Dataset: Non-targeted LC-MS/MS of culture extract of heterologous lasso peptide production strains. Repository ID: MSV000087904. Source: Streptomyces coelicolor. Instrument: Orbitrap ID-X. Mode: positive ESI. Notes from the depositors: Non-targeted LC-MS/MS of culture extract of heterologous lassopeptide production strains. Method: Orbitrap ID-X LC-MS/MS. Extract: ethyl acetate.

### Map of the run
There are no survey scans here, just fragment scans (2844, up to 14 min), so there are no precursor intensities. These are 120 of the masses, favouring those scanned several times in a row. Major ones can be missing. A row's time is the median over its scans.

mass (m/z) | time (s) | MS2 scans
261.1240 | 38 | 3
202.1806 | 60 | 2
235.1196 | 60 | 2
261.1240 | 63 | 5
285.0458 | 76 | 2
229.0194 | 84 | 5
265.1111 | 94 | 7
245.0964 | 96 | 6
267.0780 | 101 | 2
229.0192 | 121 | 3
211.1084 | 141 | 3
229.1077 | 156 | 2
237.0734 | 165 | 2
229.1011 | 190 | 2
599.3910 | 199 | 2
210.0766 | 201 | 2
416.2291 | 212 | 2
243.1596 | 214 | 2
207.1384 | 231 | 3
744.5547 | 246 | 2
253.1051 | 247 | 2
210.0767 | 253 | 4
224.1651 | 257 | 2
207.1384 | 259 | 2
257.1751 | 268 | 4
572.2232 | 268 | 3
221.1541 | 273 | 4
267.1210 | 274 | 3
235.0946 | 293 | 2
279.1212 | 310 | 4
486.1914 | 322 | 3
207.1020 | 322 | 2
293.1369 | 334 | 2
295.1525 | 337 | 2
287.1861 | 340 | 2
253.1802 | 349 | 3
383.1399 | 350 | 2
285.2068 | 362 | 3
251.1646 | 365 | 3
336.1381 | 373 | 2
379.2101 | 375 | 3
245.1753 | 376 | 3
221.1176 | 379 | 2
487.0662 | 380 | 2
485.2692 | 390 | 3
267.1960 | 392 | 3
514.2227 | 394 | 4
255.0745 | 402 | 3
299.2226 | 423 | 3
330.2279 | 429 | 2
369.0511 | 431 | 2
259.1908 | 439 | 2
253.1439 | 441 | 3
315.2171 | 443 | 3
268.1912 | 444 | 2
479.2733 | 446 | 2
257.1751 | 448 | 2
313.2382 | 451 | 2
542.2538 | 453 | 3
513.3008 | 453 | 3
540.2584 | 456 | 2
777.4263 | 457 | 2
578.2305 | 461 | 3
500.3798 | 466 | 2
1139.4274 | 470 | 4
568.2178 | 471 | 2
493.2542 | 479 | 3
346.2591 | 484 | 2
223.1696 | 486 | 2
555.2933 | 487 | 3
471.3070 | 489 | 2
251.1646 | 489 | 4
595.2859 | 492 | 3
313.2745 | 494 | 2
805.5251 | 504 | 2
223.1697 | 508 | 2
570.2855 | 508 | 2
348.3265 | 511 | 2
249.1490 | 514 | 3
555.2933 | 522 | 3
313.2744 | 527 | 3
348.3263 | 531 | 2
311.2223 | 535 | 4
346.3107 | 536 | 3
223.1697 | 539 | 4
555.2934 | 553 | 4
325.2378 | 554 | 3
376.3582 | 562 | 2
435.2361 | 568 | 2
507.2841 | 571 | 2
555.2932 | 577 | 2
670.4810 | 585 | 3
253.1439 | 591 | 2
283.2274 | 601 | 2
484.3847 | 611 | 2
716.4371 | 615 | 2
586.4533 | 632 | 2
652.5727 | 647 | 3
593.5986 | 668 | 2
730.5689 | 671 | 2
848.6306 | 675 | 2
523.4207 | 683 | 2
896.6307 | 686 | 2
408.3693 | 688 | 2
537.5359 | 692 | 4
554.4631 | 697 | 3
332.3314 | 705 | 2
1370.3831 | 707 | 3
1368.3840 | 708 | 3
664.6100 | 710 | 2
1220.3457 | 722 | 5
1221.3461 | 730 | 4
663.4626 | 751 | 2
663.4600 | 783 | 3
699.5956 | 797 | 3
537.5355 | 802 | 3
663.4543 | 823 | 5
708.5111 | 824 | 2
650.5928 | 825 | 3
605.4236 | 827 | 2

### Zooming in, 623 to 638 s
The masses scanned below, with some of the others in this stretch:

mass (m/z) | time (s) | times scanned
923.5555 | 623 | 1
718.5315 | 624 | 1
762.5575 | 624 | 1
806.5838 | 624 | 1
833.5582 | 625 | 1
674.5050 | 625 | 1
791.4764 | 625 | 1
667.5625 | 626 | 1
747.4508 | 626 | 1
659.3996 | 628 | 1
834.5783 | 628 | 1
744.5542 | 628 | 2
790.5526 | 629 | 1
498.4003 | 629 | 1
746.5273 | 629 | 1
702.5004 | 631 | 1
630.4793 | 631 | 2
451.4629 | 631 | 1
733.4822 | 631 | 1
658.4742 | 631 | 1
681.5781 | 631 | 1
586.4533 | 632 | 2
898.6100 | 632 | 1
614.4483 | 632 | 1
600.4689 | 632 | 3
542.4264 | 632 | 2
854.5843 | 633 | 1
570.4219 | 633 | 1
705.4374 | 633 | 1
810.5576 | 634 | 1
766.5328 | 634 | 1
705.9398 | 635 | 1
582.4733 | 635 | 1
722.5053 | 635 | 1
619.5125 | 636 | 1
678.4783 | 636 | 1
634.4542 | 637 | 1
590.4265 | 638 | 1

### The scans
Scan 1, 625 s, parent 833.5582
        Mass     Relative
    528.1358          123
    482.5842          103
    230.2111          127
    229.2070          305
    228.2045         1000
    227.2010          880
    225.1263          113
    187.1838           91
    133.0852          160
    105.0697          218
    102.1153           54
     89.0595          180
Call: Small ions: 105.0697 C8H9+, 89.0595 C4H9O2+. Formula: undetermined. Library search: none.

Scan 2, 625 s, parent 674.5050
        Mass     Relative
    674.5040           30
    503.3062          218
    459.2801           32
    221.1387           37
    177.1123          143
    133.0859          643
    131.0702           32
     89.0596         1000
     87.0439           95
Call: Ion C33H72NO12+, likely [M+NH4]+ of C33H68O12; structure open. (p = 0.95). Class: Organooxygen compounds.
Chance of each structure for C33H68O12 [M+NH4]+:
CCCCCCCCCCCOCCOCCOCCOCCOCCOCCOCCOCCOCCOCCOCCO 0.26
CCCCCCCCCC(C)OCCOCCOCCOCCOCCOCCOCCOCCOCCOCCOCCO (in silico) 0.04
not listed 0.70
Fragment ions:
87.0439 C4H7O2+
89.0596 C4H9O2+
133.0859 C6H13O3+
177.1123 C8H17O4+
503.3062 C22H47O12+
674.5040 C33H72NO12+ precursor

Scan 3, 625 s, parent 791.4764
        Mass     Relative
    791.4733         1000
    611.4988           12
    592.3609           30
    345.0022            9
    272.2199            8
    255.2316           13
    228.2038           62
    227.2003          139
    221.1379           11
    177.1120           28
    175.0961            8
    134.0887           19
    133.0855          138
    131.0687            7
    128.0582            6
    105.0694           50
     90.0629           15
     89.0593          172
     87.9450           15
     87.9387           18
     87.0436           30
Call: Small ions: 133.0855 C6H13O3+, 105.0694 C8H9+, 89.0593 C4H9O2+, 87.0436 C4H7O2+. Formula: undetermined. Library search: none.

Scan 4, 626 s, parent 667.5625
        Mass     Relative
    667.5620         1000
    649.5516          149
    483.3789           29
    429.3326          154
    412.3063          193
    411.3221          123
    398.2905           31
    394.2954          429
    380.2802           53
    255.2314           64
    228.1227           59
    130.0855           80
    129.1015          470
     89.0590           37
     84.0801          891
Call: Ion C39H75N2O6+, likely [M+H]+ of C39H74N2O6; structure open. (p = 0.91).
Fragment ions:
84.0801 C5H10N+
129.1015 C6H13N2O+
130.0855 C6H12NO2+
228.1227 C11H18NO4+
255.2314 C16H31O2+
380.2802 C22H38NO4+
394.2954 C23H40NO4+
411.3221 C23H43N2O4+
412.3063 C23H42NO5+
429.3326 C23H45N2O5+
649.5516 C39H73N2O5+
667.5620 C39H75N2O6+ precursor

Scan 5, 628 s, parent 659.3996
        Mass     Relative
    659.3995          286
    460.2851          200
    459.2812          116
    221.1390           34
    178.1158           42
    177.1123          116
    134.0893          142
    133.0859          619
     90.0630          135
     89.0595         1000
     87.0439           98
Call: Small ions: 133.0859 C6H13O3+, 89.0595 C4H9O2+, 87.0439 C4H7O2+. Formula: undetermined. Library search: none.

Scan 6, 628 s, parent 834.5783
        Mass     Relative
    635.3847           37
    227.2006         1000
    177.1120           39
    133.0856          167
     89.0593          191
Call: Likely CCCCCCCCCCCC(=O)OCCOCCOCCOCCOCCOCCOCCOCCOCCOCCOCCOCCOCCOCCO or a close isomer (C40H80O16, [M+NH4]+). (p = 0.74). Class: Fatty Acyls.
Fragment ions:
89.0593 C4H9O2+
133.0856 C6H13O3+
227.2006 C14H27O2+

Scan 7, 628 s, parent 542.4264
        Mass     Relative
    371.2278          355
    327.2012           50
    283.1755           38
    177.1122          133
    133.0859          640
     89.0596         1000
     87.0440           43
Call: Ion C27H60NO9+, likely [M+NH4]+ of C27H56O9; structure open. (p = 0.99).
Chance of each structure for C27H56O9 [M+NH4]+:
CCCCCCCCCCCOCCOCCOCCOCCOCCOCCOCCOCCO 0.18
CCCCCCCCCC(C)OCCOCCOCCOCCOCCOCCOCCOCCO (in silico) 0.10
CCCCCCCCC(CC)OCCOCCOCCOCCOCCOCCOCCOCCO (in silico) 0.04
not listed 0.68
Fragment ions:
87.0440 C4H7O2+
89.0596 C4H9O2+
133.0859 C6H13O3+
177.1122 C8H17O4+
327.2012 C14H31O8+
371.2278 C16H35O9+

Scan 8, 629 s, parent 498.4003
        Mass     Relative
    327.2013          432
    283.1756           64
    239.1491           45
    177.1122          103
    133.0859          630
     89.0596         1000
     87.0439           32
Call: [M+NH4]+ of C25H52O8; a weak lead is CCCCCCCCCCCOCCOCCOCCOCCOCCOCCOCCO or something close to it. (p = 0.53). Class: Organooxygen compounds.
Fragment ions:
89.0596 C4H9O2+
133.0859 C6H13O3+
177.1122 C8H17O4+
239.1491 C10H23O6+
283.1756 C12H27O7+
327.2013 C14H31O8+

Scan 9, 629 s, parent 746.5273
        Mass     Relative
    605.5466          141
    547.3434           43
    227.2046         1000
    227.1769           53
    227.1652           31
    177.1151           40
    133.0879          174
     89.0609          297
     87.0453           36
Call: Ion formula probably C36H76NO14+. This spectrum alone may not be enough to confirm it. Much of the strong signal is not assigned to this ion.

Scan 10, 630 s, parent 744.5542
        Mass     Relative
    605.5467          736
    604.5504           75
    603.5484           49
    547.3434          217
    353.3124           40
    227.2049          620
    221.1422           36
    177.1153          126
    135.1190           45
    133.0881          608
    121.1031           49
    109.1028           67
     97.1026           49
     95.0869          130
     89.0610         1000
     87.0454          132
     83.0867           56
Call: Ion formula probably C41H79NO8P+. This scan alone may not settle the call.

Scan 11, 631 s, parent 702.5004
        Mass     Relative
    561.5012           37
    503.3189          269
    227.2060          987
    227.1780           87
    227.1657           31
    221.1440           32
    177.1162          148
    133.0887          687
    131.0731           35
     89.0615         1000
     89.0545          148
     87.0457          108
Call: Ion formula probably C34H72NO13+. This spectrum alone may not be enough to confirm it. Much of the strong signal is not assigned to this ion.

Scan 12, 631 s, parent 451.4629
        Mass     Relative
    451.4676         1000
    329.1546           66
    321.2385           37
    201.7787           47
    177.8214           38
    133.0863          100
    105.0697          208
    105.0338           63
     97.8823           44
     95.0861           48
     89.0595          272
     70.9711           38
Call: Small ions: 133.0863 C6H13O3+, 105.0697 C8H9+, 95.0861 C7H11+, 89.0595 C4H9O2+. Formula: undetermined. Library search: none.

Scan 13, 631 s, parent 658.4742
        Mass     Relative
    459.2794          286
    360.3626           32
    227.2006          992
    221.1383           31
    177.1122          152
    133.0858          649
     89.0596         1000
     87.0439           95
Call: [M+NH4]+ of C32H64O12; a weak lead is CCCCCCCCCCCC(=O)OCCOCCOCCOCCOCCOCCOCCOCCOCCOCCO or something close to it. (p = 0.52).
Chance of each structure for C32H64O12 [M+NH4]+:
CCCCCCCCCCCC(=O)OCCOCCOCCOCCOCCOCCOCCOCCOCCOCCO 0.33
not listed 0.67
Fragment ions:
87.0439 C4H7O2+
89.0596 C4H9O2+
133.0858 C6H13O3+
177.1122 C8H17O4+
227.2006 C14H27O2+
459.2794 C20H43O11+

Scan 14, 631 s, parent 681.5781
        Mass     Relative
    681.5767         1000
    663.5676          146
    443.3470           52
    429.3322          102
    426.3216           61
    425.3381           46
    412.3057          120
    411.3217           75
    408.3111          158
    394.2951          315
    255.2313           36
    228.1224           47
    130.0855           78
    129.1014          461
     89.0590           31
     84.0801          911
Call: Ion C40H77N2O6+, likely [M+H]+ of C40H76N2O6; structure open. (p = 0.77).
Fragment ions:
84.0801 C5H10N+
129.1014 C6H13N2O+
130.0855 C6H12NO2+
228.1224 C11H18NO4+
394.2951 C23H40NO4+
408.3111 C24H42NO4+
411.3217 C23H43N2O4+
412.3057 C23H42NO5+
425.3381 C24H45N2O4+
426.3216 C24H44NO5+
429.3322 C23H45N2O5+
443.3470 C24H47N2O5+
663.5676 C40H75N2O5+
681.5767 C40H77N2O6+ precursor

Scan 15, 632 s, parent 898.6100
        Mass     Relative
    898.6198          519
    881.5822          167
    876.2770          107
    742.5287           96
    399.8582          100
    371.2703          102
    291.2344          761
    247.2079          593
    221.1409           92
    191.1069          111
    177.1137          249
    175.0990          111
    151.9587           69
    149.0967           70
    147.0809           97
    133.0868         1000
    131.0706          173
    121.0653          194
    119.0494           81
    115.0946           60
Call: Mass differences fit NH3 to 881.5822. Small ions: 131.0706 C6H11O3+, 121.0653 C8H9O+. Formula: undetermined. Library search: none.

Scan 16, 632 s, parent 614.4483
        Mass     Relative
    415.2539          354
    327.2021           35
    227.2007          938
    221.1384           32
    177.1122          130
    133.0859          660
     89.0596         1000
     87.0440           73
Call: Ion C30H64NO11+, likely [M+NH4]+ of C30H60O11; structure open. (p = 0.86). Class: Carboxylic acids and derivatives.
Chance of each structure for C30H60O11 [M+NH4]+:
CCCCCCCCCCCOCCOCCOCCOCCOCCOCCOCCOCCOCCC(=O)O (in silico) 0.11
CCCCCCCCCCCC(=O)OCCOCCOCCOCCOCCOCCOCCOCCOCCO 0.06
CCCCCCCCCCCOCCOCCOCCOCCOCCOCCOCCOCCOCC(=O)OC (in silico) 0.06
not listed 0.77
Fragment ions:
87.0440 C4H7O2+
89.0596 C4H9O2+
133.0859 C6H13O3+
177.1122 C8H17O4+
227.2007 C14H27O2+
415.2539 C18H39O10+

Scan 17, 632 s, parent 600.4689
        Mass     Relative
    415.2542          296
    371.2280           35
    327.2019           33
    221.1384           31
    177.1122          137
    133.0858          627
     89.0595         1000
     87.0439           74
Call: Likely Polidocanol, CCCCCCCCCCCCOCCOCCOCCOCCOCCOCCOCCOCCOCCO or a close isomer (C30H62O10, [M+NH4]+). (p = 0.86). Class: Organooxygen compounds.
Fragment ions:
87.0439 C4H7O2+
89.0595 C4H9O2+
133.0858 C6H13O3+
177.1122 C8H17O4+
415.2542 C18H39O10+

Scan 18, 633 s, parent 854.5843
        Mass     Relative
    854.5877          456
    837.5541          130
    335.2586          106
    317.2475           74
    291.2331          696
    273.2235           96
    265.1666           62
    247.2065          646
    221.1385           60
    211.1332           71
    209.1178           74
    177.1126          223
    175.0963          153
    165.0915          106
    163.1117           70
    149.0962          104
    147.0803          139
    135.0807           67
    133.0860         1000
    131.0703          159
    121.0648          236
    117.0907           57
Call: [M+NH4]+ of C43H80O15; a weak lead is CCCCCCCCCc1ccc(OCCOCCOCCOCCOCCOCCOCCOCCOCCOCCOCCOCCOCCOCCO)cc1 or something close to it. (p = 0.51). Class: Phenol ethers.
Chance of each structure for C43H80O15 [M+NH4]+:
CCCCCCCCCc1ccc(OCCOCCOCCOCCOCCOCCOCCOCCOCCOCCOCCOCCOCCOCCO)cc1 0.23
CCC(C)CCC(CC)c1ccc(OCCOCCOCCOCCOCCOCCOCCOCCOCCOCCOCCOCCOCCOCCO)cc1 0.04
CCCCCCC(C)(C)c1ccc(OCCOCCOCCOCCOCCOCCOCCOCCOCCOCCOCCOCCOCCOCCO)cc1 0.03
not listed 0.70
Fragment ions:
117.0907 C6H13O2+
121.0648 C8H9O+
131.0703 C6H11O3+
133.0860 C6H13O3+
135.0807 C9H11O+
147.0803 C10H11O+
149.0962 C10H13O+
163.1117 C11H15O+
165.0915 C10H13O2+
175.0963 C8H15O4+
177.1126 C8H17O4+
209.1178 C12H17O3+
211.1332 C12H19O3+
221.1385 C10H21O5+
317.2475 C21H33O2+
335.2586 C21H35O3+
837.5541 C43H81O15+
854.5877 C43H84NO15+ precursor

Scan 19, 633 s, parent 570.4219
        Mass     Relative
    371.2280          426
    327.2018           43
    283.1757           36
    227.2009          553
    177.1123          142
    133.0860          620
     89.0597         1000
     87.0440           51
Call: Ion C28H60NO10+, likely [M+NH4]+ of C28H56O10; structure open. (p = 0.96).
Fragment ions:
87.0440 C4H7O2+
89.0597 C4H9O2+
133.0860 C6H13O3+
177.1123 C8H17O4+
227.2009 C14H27O2+
327.2018 C14H31O8+
371.2280 C16H35O9+

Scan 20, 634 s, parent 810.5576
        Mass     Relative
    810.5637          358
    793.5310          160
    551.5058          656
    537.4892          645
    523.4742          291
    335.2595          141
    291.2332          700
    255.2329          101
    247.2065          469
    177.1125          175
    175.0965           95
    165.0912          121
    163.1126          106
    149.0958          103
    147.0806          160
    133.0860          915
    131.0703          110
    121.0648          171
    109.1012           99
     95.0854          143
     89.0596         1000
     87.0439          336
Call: The ion is C41H80NO14+. (p = 0.94).
Fragment ions:
87.0439 C4H7O2+
89.0596 C4H9O2+
95.0854 C7H11+
109.1012 C8H13+
121.0648 C8H9O+
131.0703 C6H11O3+
133.0860 C6H13O3+
147.0806 C10H11O+
149.0958 C10H13O+
163.1126 C11H15O+
165.0912 C10H13O2+
175.0965 C8H15O4+
177.1125 C8H17O4+
335.2595 C24H33N+•
537.4892 C34H65O4+
551.5058 C38H65NO+•
793.5310 C41H77O14+
810.5637 C41H80NO14+ precursor

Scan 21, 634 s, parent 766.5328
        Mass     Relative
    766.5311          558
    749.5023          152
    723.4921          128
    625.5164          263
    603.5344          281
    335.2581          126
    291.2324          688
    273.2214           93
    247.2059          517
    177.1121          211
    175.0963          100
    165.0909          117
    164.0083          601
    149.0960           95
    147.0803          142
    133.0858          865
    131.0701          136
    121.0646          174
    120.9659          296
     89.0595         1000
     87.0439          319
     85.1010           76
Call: [M+NH4]+ of C39H72O13; a weak lead is CCCCCCCCCc1ccc(OCCOCCOCCOCCOCCOCCOCCOCCOCCOCCOCCOCCO)cc1 or something close to it. This scan alone may not settle the call. (p = 0.52).
Chance of each structure for C39H72O13 [M+NH4]+:
CCCCCCCCCc1ccc(OCCOCCOCCOCCOCCOCCOCCOCCOCCOCCOCCOCCO)cc1 0.26
CCCCCCC(C)(C)c1ccc(OCCOCCOCCOCCOCCOCCOCCOCCOCCOCCOCCOCCO)cc1 0.03
not listed 0.71
Fragment ions:
85.1010 C6H13+
87.0439 C4H7O2+
89.0595 C4H9O2+
121.0646 C8H9O+
131.0701 C6H11O3+
133.0858 C6H13O3+
147.0803 C10H11O+
149.0960 C10H13O+
165.0909 C10H13O2+
175.0963 C8H15O4+
177.1121 C8H17O4+
247.2059 C17H27O+
273.2214 C19H29O+
291.2324 C19H31O2+
335.2581 C21H35O3+
749.5023 C39H73O13+
766.5311 C39H76NO13+ precursor

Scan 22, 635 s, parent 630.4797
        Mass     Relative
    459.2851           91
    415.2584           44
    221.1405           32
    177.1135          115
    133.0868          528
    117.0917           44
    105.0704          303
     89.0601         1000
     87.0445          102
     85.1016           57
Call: [M+NH4]+ of C31H64O11; a weak lead is CCCCCCCCCCCOCCOCCOCCOCCOCCOCCOCCOCCOCCOCCO or something close to it. (p = 0.55). Class: Organooxygen compounds. This scan alone may not settle the call.
Fragment ions:
85.1016 C6H13+
87.0445 C4H7O2+
89.0601 C4H9O2+
105.0704 C8H9+
117.0917 C6H13O2+
133.0868 C6H13O3+

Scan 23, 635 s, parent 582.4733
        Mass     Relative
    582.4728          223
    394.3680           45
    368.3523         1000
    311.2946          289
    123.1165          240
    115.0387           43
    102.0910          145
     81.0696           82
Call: The ion is C34H64NO6+. (p = 0.93).
Fragment ions:
81.0696 C6H9+
102.0910 C5H12NO+
115.0387 C5H7O3+
123.1165 C9H15+
311.2946 C20H39O2+
368.3523 C23H46NO2+
394.3680 C25H48NO2+
582.4728 C34H64NO6+ precursor

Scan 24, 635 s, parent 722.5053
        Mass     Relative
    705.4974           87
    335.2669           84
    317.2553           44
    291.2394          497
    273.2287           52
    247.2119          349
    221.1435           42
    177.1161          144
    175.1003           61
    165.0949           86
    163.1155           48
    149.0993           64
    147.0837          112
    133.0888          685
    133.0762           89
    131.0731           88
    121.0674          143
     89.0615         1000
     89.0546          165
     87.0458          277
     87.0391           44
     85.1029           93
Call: The ion is C37H72NO12+. This scan alone may not settle the call.

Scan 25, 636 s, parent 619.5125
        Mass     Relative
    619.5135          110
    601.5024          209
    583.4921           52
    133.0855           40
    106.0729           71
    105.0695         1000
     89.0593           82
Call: Ranked ion formulas (unconfirmed): C39H71O3S+, score 0.83. The first would be C39H70O3S as [M+H]+. If C39H71O3S+: assigned ions: 601.5024 C39H69O2S+, 583.4921 C39H67OS+, 105.0695 C8H9+. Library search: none.

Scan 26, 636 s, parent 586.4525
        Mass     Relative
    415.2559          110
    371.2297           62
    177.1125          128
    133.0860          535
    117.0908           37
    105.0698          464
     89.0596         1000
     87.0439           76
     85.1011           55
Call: [M+NH4]+ of C29H60O10; a weak lead is CCCCCCCCCCCOCCOCCOCCOCCOCCOCCOCCOCCOCCO or something close to it. (p = 0.68). Class: Organooxygen compounds.
Fragment ions:
85.1011 C6H13+
87.0439 C4H7O2+
89.0596 C4H9O2+
105.0698 C8H9+
133.0860 C6H13O3+
177.1125 C8H17O4+

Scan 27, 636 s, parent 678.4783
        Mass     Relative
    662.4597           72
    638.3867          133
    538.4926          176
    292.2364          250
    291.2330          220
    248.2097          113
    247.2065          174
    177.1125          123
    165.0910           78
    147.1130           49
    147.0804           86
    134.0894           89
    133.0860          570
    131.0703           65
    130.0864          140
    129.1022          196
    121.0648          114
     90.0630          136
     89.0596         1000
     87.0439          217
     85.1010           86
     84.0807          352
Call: The ion is C35H68NO11+. This scan alone may not settle the call. (p = 0.90).
Fragment ions:
85.1010 C6H13+
87.0439 C4H7O2+
89.0596 C4H9O2+
121.0648 C8H9O+
131.0703 C6H11O3+
133.0860 C6H13O3+
147.0804 C10H11O+
165.0910 C10H13O2+
177.1125 C8H17O4+

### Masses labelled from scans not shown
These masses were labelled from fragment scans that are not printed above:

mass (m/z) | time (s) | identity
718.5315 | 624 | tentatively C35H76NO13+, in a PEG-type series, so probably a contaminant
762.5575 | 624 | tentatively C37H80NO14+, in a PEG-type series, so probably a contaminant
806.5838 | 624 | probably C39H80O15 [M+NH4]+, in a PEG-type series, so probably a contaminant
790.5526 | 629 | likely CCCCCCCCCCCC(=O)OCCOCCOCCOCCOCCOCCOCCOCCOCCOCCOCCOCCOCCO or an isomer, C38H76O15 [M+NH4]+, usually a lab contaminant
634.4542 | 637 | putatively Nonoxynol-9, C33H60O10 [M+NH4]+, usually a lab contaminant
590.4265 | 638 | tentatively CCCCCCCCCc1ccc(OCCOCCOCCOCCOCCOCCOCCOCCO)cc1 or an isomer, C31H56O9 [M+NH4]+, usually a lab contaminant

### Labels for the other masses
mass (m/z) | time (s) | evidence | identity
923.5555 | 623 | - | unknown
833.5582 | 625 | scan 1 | unknown
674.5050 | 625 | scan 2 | probably C33H68O12 [M+NH4]+, in a PEG-type series, so probably a contaminant
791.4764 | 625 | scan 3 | unknown
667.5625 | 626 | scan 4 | probably C39H74N2O6 [M+H]+
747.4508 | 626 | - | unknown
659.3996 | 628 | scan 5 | unknown
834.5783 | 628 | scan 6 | likely CCCCCCCCCCCC(=O)OCCOCCOCCOCCOCCOCCOCCOCCOCCOCCOCCOCCOCCOCCO or an isomer, C40H80O16 [M+NH4]+, usually a lab contaminant
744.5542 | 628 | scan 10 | tentatively C41H79NO8P+
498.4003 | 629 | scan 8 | tentatively CCCCCCCCCCCOCCOCCOCCOCCOCCOCCOCCO or an isomer, C25H52O8 [M+NH4]+, usually a lab contaminant
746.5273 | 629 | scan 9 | tentatively C36H76NO14+ (the spectrum may be mixed)
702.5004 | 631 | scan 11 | tentatively C34H72NO13+ (the spectrum may be mixed)
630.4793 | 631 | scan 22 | tentatively CCCCCCCCCCCOCCOCCOCCOCCOCCOCCOCCOCCOCCOCCO or an isomer, C31H64O11 [M+NH4]+, usually a lab contaminant
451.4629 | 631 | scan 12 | unknown
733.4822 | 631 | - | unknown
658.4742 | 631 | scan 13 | tentatively CCCCCCCCCCCC(=O)OCCOCCOCCOCCOCCOCCOCCOCCOCCOCCO or an isomer, C32H64O12 [M+NH4]+, usually a lab contaminant
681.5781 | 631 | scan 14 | probably C40H76N2O6 [M+H]+
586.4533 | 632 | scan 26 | tentatively CCCCCCCCCCCOCCOCCOCCOCCOCCOCCOCCOCCOCCO or an isomer, C29H60O10 [M+NH4]+, usually a lab contaminant
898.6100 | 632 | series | likely an ethoxylated polymer, in a series 44.026 Da apart in neutral mass
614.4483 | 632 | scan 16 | probably C30H60O11 [M+NH4]+
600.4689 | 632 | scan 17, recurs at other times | likely Polidocanol or an isomer, C30H62O10 [M+NH4]+, usually a lab contaminant (perhaps background, or a peak's tail)
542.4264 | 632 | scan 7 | probably C27H56O9 [M+NH4]+, in a PEG-type series, so probably a contaminant
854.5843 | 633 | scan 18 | tentatively CCCCCCCCCc1ccc(OCCOCCOCCOCCOCCOCCOCCOCCOCCOCCOCCOCCOCCOCCO)cc1 or an isomer, C43H80O15 [M+NH4]+, usually a lab contaminant
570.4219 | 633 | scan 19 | probably C28H56O10 [M+NH4]+
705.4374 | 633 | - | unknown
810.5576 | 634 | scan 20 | C41H80NO14+, in a PEG-type series, so probably a contaminant
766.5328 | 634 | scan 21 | tentatively CCCCCCCCCc1ccc(OCCOCCOCCOCCOCCOCCOCCOCCOCCOCCOCCOCCO)cc1 or an isomer, C39H72O13 [M+NH4]+, usually a lab contaminant
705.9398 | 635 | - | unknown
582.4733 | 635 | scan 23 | C34H64NO6+
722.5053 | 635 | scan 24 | probably C37H72NO12+, in a PEG-type series, so probably a contaminant
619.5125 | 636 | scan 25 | unknown
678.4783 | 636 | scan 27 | probably C35H68NO11+, in a PEG-type series, so probably a contaminant